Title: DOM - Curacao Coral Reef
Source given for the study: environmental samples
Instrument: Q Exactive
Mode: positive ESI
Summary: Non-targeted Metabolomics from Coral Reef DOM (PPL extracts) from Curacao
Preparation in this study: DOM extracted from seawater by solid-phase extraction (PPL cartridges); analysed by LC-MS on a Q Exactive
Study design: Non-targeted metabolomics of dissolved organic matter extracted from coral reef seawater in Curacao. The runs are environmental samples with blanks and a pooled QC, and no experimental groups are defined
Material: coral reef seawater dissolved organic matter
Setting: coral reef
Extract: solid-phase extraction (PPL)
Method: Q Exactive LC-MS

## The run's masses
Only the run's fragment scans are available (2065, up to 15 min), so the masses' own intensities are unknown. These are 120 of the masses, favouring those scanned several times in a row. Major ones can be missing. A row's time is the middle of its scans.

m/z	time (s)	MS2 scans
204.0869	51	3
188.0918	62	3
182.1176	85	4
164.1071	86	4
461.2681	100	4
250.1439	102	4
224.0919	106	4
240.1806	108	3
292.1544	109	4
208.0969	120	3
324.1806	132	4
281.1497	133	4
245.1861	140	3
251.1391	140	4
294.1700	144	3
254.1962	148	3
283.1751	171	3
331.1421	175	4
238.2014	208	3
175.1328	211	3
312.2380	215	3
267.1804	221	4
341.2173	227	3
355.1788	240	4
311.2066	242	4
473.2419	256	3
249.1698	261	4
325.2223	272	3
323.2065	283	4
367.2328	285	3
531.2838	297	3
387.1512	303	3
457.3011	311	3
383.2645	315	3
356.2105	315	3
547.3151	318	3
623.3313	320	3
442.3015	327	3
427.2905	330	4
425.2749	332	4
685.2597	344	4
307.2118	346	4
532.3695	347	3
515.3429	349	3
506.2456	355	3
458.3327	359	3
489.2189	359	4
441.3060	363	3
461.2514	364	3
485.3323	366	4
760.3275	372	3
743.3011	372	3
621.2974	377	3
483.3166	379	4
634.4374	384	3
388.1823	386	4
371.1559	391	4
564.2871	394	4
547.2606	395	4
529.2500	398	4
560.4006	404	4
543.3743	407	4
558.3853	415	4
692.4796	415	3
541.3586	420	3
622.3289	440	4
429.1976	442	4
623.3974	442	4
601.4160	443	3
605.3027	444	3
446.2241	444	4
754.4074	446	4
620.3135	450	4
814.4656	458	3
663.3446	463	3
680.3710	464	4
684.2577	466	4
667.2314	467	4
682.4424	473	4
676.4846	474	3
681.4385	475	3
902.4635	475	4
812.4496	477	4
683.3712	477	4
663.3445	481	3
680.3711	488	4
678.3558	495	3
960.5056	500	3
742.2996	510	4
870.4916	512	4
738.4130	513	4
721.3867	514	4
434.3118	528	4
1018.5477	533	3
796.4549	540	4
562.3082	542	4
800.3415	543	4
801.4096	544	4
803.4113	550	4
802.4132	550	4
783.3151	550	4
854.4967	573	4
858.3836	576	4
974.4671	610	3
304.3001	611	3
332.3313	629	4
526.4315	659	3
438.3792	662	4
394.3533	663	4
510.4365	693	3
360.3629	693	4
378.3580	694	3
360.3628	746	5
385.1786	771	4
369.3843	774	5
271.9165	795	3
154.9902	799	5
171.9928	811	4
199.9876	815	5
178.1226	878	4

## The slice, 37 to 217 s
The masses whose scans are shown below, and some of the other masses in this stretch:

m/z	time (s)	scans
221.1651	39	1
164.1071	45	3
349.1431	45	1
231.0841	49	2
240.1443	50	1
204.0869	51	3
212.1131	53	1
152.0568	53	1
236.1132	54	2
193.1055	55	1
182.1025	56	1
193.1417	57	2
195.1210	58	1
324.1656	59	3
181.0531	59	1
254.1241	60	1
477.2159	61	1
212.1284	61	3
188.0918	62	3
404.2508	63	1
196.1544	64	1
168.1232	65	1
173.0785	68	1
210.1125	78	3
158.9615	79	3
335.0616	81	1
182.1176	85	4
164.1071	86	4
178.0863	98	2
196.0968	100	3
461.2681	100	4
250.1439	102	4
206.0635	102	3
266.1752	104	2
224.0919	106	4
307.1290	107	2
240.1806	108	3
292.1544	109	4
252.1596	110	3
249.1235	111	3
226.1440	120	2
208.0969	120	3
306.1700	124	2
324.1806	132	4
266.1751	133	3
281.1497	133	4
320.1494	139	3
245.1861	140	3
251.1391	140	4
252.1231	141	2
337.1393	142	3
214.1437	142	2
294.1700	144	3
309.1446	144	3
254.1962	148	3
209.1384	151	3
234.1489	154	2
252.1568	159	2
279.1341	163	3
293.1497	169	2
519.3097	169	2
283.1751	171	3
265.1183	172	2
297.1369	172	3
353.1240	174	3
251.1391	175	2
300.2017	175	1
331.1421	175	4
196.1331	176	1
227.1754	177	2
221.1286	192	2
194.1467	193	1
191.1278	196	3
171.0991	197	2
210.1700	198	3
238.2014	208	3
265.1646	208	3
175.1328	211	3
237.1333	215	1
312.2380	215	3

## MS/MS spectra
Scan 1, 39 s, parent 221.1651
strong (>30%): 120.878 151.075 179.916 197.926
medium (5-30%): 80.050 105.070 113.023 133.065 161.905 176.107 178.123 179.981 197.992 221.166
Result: Composition C13H21N2O+; not identified further. This ion alone may not settle the call. Much of the strong signal is not assigned to this ion.

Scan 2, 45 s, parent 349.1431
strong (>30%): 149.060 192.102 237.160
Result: Candidate ion formulas, none certain: C14H25N2O6S+ 0.81. The first would be C14H24N2O6S as [M+H]+. If C14H25N2O6S+: assigned ions: 237.160 C13H21N2O2+, 192.102 C11H14NO2+, 149.060 C9H9O2+.

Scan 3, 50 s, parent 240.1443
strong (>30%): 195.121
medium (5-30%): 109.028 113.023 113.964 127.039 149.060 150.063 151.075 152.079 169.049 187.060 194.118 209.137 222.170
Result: Best ion formula, uncertain: C9H22NO6+. The call may need more than this one scan.

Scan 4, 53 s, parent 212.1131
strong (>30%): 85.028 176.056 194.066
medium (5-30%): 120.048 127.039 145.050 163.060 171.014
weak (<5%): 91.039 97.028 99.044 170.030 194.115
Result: Composition C7H18NO6+; not identified further. This scan alone may not settle the call. Much of the strong signal is not assigned to this ion.

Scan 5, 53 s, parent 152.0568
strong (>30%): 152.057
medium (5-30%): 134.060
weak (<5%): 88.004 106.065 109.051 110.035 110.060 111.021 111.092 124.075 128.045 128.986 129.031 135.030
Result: Composition C5H6N5O+; not identified further.

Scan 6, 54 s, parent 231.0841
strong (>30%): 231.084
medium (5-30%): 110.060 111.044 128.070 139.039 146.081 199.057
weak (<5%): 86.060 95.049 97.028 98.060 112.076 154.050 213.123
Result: Neutral losses: CH4O to 199.057. Small ions: 154.050 C7H8NO3+, 128.070 C6H10NO2+, 112.076 C6H10NO+, 110.060 C6H8NO+, 98.060 C5H8NO+, 95.049 C6H7O+, 86.060 C4H8NO+.

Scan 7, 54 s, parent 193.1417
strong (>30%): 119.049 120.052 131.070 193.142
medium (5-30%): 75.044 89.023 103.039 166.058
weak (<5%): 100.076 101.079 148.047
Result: Composition C12H18NO+; not identified further. What was isolated is the M+1 isotope of that ion.

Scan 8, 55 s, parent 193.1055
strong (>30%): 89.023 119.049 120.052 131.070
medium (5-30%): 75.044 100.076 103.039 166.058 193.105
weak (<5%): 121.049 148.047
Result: Composition C11H14NO2+; not identified further. What was isolated is the M+1 isotope of that ion.

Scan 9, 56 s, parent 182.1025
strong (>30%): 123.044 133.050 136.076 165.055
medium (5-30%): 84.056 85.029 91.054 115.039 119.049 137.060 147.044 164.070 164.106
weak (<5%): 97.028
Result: Ion C6H16NO5+, likely [M+NH4]+ of C6H12O5; structure open. Much of the strong signal is not assigned to this ion.

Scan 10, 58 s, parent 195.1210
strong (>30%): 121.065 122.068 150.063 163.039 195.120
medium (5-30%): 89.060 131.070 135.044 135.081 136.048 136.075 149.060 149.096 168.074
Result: Composition C11H16NO2+; not identified further. What was isolated is the M+1 isotope of that ion.

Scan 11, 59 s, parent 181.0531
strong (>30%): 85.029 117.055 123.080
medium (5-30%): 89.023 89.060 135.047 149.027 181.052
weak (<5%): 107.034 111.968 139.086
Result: Ion C6H13O4S+, likely [M+H]+ of C6H12O4S; structure open.
Fragment ions:
- 181.052 = C6H13O4S+ (precursor)
- 149.027 = C5H9O3S+ (loss of CH4O)
- 135.047 = C5H11O2S+ (loss of CH2O2)
- 117.055 = C5H9O3+ (loss of CH4OS)
- 89.060 = C4H9O2+ (loss of C2H4O2S)
- 89.023 = C3H5O3+ (loss of C3H8OS)
- 85.029 = C4H5O2+

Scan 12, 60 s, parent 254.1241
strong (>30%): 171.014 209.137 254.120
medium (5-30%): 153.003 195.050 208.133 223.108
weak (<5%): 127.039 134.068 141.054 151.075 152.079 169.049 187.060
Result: Neutral losses: C3H9N to 195.050.

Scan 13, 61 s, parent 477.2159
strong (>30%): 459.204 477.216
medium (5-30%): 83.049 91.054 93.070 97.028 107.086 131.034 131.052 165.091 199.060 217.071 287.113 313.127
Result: Candidate ion formulas, none certain: C22H37O9S+ 0.48. Neutral losses: H2O to 459.204. Small ions: 165.091 C10H13O2+, 131.034 C5H7O4+, 107.086 C8H11+, 97.028 C5H5O2+, 93.070 C7H9+, 91.054 C7H7+, 83.049 C5H7O+. Possible markers: 91.054 (benzyl or tropylium).

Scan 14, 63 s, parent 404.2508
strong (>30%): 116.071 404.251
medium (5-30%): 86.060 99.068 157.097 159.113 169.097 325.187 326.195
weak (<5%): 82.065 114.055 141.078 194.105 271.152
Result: Candidate ion formulas, none certain: C17H34N5O6+ 0.83. The first would be C17H33N5O6 as [M+H]+. If C17H34N5O6+: assigned product ions: 325.187 C15H25N4O4+, 169.097 C8H13N2O2+, 159.113 C7H15N2O2+, 157.097 C7H13N2O2+, 116.071 C5H10NO2+, 114.055 C5H8NO2+, 86.060 C4H8NO+, 82.065 C5H8N+.

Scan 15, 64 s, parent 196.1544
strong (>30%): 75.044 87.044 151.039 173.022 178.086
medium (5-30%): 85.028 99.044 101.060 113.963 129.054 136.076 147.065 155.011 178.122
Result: Best ion formula, uncertain: C8H22NO4+. This scan alone may not settle the call.

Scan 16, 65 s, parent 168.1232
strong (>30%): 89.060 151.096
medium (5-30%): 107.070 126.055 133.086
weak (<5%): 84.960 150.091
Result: Likely Triethylene glycol, OCCOCCOCCO (C6H14O4, [M+NH4]+). Class: Organooxygen compounds.
Fragment ions:
- 151.096 = C6H15O4+ (loss of NH3)
- 133.086 = C6H13O3+ (loss of H2O + NH3)
- 107.070 = C4H11O3+ (piece *OCCOCCO)
- 89.060 = C4H9O2+ (piece *CCOCCO)
Possible structures for C6H14O4 [M+NH4]+ (probability):
- Triethylene glycol, OCCOCCOCCO, p=0.81
- not listed, p=0.19

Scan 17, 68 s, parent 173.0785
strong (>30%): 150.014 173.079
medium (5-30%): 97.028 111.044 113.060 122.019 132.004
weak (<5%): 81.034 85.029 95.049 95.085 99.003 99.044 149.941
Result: Appears at about the same time as scan 16, and the two masses fit one molecule, C6H14O4, as [M+NH4]+ there and [M+Na]+ here. So this ion is probably C6H14NaO4+.

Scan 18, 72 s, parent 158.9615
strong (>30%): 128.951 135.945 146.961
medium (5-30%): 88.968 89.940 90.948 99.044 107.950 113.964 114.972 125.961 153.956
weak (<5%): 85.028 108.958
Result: Likely salt cluster ion.

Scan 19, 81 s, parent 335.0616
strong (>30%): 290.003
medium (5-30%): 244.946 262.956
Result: Candidate ion formulas, none certain: C16H16ClN2O2S+ 0.83. The first would be C16H15ClN2O2S as [M+H]+. Neutral losses: C2H7N to 290.003.

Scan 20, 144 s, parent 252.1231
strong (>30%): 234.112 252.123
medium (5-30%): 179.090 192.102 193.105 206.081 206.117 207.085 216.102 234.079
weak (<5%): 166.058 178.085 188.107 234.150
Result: Ion C13H18NO4+, likely [M+H]+ of C13H17NO4; structure open.
Fragment ions:
- 252.123 = C13H18NO4+ (precursor)
- 234.112 = C13H16NO3+ (loss of H2O)
- 216.102 = C13H14NO2+ (loss of 2 H2O)
- 206.117 = C12H16NO2+ (loss of CH2O2)
- 206.081 = C11H12NO3+ (loss of C2H6O)
- 192.102 = C11H14NO2+ (loss of C2H4O2)
- 188.107 = C12H14NO+ (loss of CH2O2 + H2O)

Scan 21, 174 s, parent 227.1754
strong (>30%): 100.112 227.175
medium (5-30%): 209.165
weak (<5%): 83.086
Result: Composition C12H23N2O2+; not identified further.
Fragment ions:
- 227.175 = C12H23N2O2+ (precursor)
- 209.165 = C12H21N2O+ (loss of H2O)
- 100.112 = C6H14N+
- 83.086 = C6H11+

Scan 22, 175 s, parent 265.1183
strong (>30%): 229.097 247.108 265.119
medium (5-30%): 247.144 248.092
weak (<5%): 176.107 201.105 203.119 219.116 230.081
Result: Composition C13H17N2O4+; not identified further.
Fragment ions:
- 265.119 = C13H17N2O4+ (precursor)
- 248.092 = C13H14NO4+ (loss of NH3)
- 247.108 = C13H15N2O3+ (loss of H2O)
- 229.097 = C13H13N2O2+ (loss of 2 H2O)

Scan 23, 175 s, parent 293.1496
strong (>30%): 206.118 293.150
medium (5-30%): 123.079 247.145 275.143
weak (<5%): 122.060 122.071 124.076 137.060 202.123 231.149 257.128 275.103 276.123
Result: Composition C15H21N2O4+; not identified further.
Fragment ions:
- 293.150 = C15H21N2O4+ (precursor)
- 276.123 = C15H18NO4+ (loss of NH3)
- 257.128 = C15H17N2O2+ (loss of 2 H2O)
- 247.145 = C14H19N2O2+ (loss of CH2O2)
- 231.149 = C14H19N2O+ (loss of CH2O3)
- 206.118 = C12H16NO2+ (loss of C3H5NO2)
- 202.123 = C13H16NO+ (loss of C2H5NO3)
- 137.060 = C8H9O2+
- 124.076 = C7H10NO+
- 122.060 = C7H8NO+
Possible structures for C15H20N2O4 [M+H]+ (probability):
- Epiderstatin, CC1CC(C)C(O)=NC1=CC(=O)CC1CC(=O)N=C(O)C1, p=0.06
- Bripiodionen, CC(C)C1OC(=C2C(=O)C(CC(N)=O)N=C2O)C=CC1C, p=0.05
- not listed, p=0.89

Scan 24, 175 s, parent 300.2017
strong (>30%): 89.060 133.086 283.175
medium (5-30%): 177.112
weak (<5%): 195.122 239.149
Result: Hexaethylene glycol, OCCOCCOCCOCCOCCOCCO; C12H26O7, [M+NH4]+. No standard was run.
Fragment ions:
- 283.175 = C12H27O7+ (loss of NH3)
- 133.086 = C6H13O3+ (piece *CCOCCOCCO)
- 89.060 = C4H9O2+ (piece *CCOCCO)
Possible structures for C12H26O7 [M+NH4]+ (probability):
- Hexaethylene glycol, OCCOCCOCCOCCOCCOCCO, p=0.95
- not listed, p=0.05

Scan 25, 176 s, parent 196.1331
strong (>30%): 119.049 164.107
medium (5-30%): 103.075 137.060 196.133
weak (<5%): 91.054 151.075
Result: Composition C11H18NO2+; not identified further.
Fragment ions:
- 196.133 = C11H18NO2+ (precursor)
- 164.107 = C10H14NO+ (loss of CH4O)
- 137.060 = C8H9O2+ (loss of C3H9N)
- 119.049 = C8H7O+
- 103.075 = C5H11O2+ (loss of C6H7N)

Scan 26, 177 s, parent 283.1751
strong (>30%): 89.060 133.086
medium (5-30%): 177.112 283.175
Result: Appears at about the same time as scan 24, and the two masses fit one molecule, C12H26O7, as [M+NH4]+ there and [M+H]+ here. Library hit: Hexaethylene glycol; C12H26O7; [M+H]+; C(O)COCCOCCOCCOCCOCCO.
Fragment ions:
- 283.175 = C12H27O7+ (precursor)
- 177.112 = C8H17O4+ (piece *CCOCCOCCOCCO)
- 133.086 = C6H13O3+ (piece *CCOCCOCCO)
- 89.060 = C4H9O2+ (piece *CCOCCO)

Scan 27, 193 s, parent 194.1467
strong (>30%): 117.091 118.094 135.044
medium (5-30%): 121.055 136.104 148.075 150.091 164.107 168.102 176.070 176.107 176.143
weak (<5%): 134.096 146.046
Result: Best ion formula, uncertain: C9H21O4+. What was isolated is the M+1 isotope of that ion.

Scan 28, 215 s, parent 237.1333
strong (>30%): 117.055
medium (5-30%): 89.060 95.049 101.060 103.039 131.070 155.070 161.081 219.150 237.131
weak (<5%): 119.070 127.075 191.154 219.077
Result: Ion C10H21O6+, likely [M+H]+ of C10H20O6; structure open.
Fragment ions:
- 237.131 = C10H21O6+ (precursor)
- 161.081 = C7H13O4+ (loss of C3H8O2)
- 155.070 = C8H11O3+
- 131.070 = C6H11O3+
- 127.075 = C7H11O2+
- 117.055 = C5H9O3+
- 103.039 = C4H7O3+
- 101.060 = C5H9O2+
- 95.049 = C6H7O+
- 89.060 = C4H9O2+

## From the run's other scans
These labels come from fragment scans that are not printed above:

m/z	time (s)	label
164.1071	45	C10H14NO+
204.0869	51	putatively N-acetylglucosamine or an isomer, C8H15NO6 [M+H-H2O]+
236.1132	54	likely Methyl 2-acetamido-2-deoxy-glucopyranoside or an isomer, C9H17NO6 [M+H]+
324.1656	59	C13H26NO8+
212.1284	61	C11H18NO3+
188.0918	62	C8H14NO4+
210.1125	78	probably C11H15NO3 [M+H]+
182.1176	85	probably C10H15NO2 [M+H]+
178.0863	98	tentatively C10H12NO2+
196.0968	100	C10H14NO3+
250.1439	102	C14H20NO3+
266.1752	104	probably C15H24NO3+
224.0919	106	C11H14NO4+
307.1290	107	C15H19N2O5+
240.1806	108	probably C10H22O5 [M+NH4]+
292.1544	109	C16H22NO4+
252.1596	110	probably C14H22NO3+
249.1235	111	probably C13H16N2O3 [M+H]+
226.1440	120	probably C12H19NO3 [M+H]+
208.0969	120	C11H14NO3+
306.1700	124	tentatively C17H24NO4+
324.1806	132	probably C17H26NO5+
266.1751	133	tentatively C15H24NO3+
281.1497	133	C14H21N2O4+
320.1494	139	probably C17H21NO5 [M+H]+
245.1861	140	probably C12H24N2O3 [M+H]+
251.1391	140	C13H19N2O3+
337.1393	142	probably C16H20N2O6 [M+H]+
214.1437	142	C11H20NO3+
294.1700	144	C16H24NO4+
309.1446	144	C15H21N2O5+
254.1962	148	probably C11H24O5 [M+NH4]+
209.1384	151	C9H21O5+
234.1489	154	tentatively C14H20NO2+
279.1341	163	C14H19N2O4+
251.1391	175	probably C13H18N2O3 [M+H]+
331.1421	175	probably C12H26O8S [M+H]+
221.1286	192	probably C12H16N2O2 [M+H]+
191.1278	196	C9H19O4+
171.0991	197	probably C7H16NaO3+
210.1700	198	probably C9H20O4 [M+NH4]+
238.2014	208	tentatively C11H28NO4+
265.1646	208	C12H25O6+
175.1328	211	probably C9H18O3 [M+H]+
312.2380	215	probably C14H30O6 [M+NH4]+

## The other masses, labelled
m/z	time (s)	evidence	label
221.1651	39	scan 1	probably C13H21N2O+ (the spectrum may be mixed)
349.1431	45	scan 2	unassigned
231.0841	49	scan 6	unassigned
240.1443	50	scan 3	tentatively C9H22NO6+
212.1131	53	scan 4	probably C7H18NO6+ (the spectrum may be mixed)
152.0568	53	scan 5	probably C5H6N5O+
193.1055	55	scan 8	perhaps an isotope peak of C11H14NO2+
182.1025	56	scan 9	probably C6H12O5 [M+NH4]+ (the spectrum may be mixed)
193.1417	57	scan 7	perhaps an isotope peak of C12H18NO+
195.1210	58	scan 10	perhaps an isotope peak of C11H16NO2+
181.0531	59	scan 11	probably C6H12O4S [M+H]+
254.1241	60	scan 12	unassigned
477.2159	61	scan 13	unassigned
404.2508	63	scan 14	unassigned
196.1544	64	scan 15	tentatively C8H22NO4+
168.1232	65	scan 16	likely Triethylene glycol, C6H14O4 [M+NH4]+, usually a lab contaminant
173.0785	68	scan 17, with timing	probably [M+Na]+ of the molecule that gives 168.1232 (likely Triethylene glycol), usually a lab contaminant
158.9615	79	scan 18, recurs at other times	probably a salt cluster ion (perhaps background, or a peak's tail)
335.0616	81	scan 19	unassigned
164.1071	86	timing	probably [M+H-H2O]+ of the molecule that gives 182.1176 (C10H15NO2)
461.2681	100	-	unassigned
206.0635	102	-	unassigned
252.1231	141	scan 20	probably C13H17NO4 [M+H]+
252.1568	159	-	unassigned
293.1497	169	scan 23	C15H21N2O4+
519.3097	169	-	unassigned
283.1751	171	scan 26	putatively Hexaethylene glycol, C12H26O7 [M+H]+, usually a lab contaminant
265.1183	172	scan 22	C13H17N2O4+
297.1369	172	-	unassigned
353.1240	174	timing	probably [M+Na]+ of the molecule that gives 331.1421 (C12H26O8S)
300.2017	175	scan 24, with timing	probably [M+NH4]+ of the molecule that gives 283.1751 (putatively Hexaethylene glycol), usually a lab contaminant
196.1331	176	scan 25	C11H18NO2+
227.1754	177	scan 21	C12H23N2O2+
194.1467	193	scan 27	perhaps an isotope peak of C9H21O4+
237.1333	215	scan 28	probably C10H20O6 [M+H]+

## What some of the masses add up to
- At 65 s, 2 masses probably come from one molecule, likely Triethylene glycol (C6H14O4), usually a lab contaminant: 168.1232 [M+NH4]+ and 173.0785 [M+Na]+.
- At 85 s, 2 masses probably come from one molecule, C10H15NO2: 182.1176 [M+H]+ and 164.1071 [M+H-H2O]+.
- At 171 s, 2 masses probably come from one molecule, putatively Hexaethylene glycol (C12H26O7), usually a lab contaminant: 283.1751 [M+H]+ and 300.2017 [M+NH4]+.
- At 175 s, 2 masses probably come from one molecule, C12H26O8S: 331.1421 [M+H]+ and 353.1240 [M+Na]+.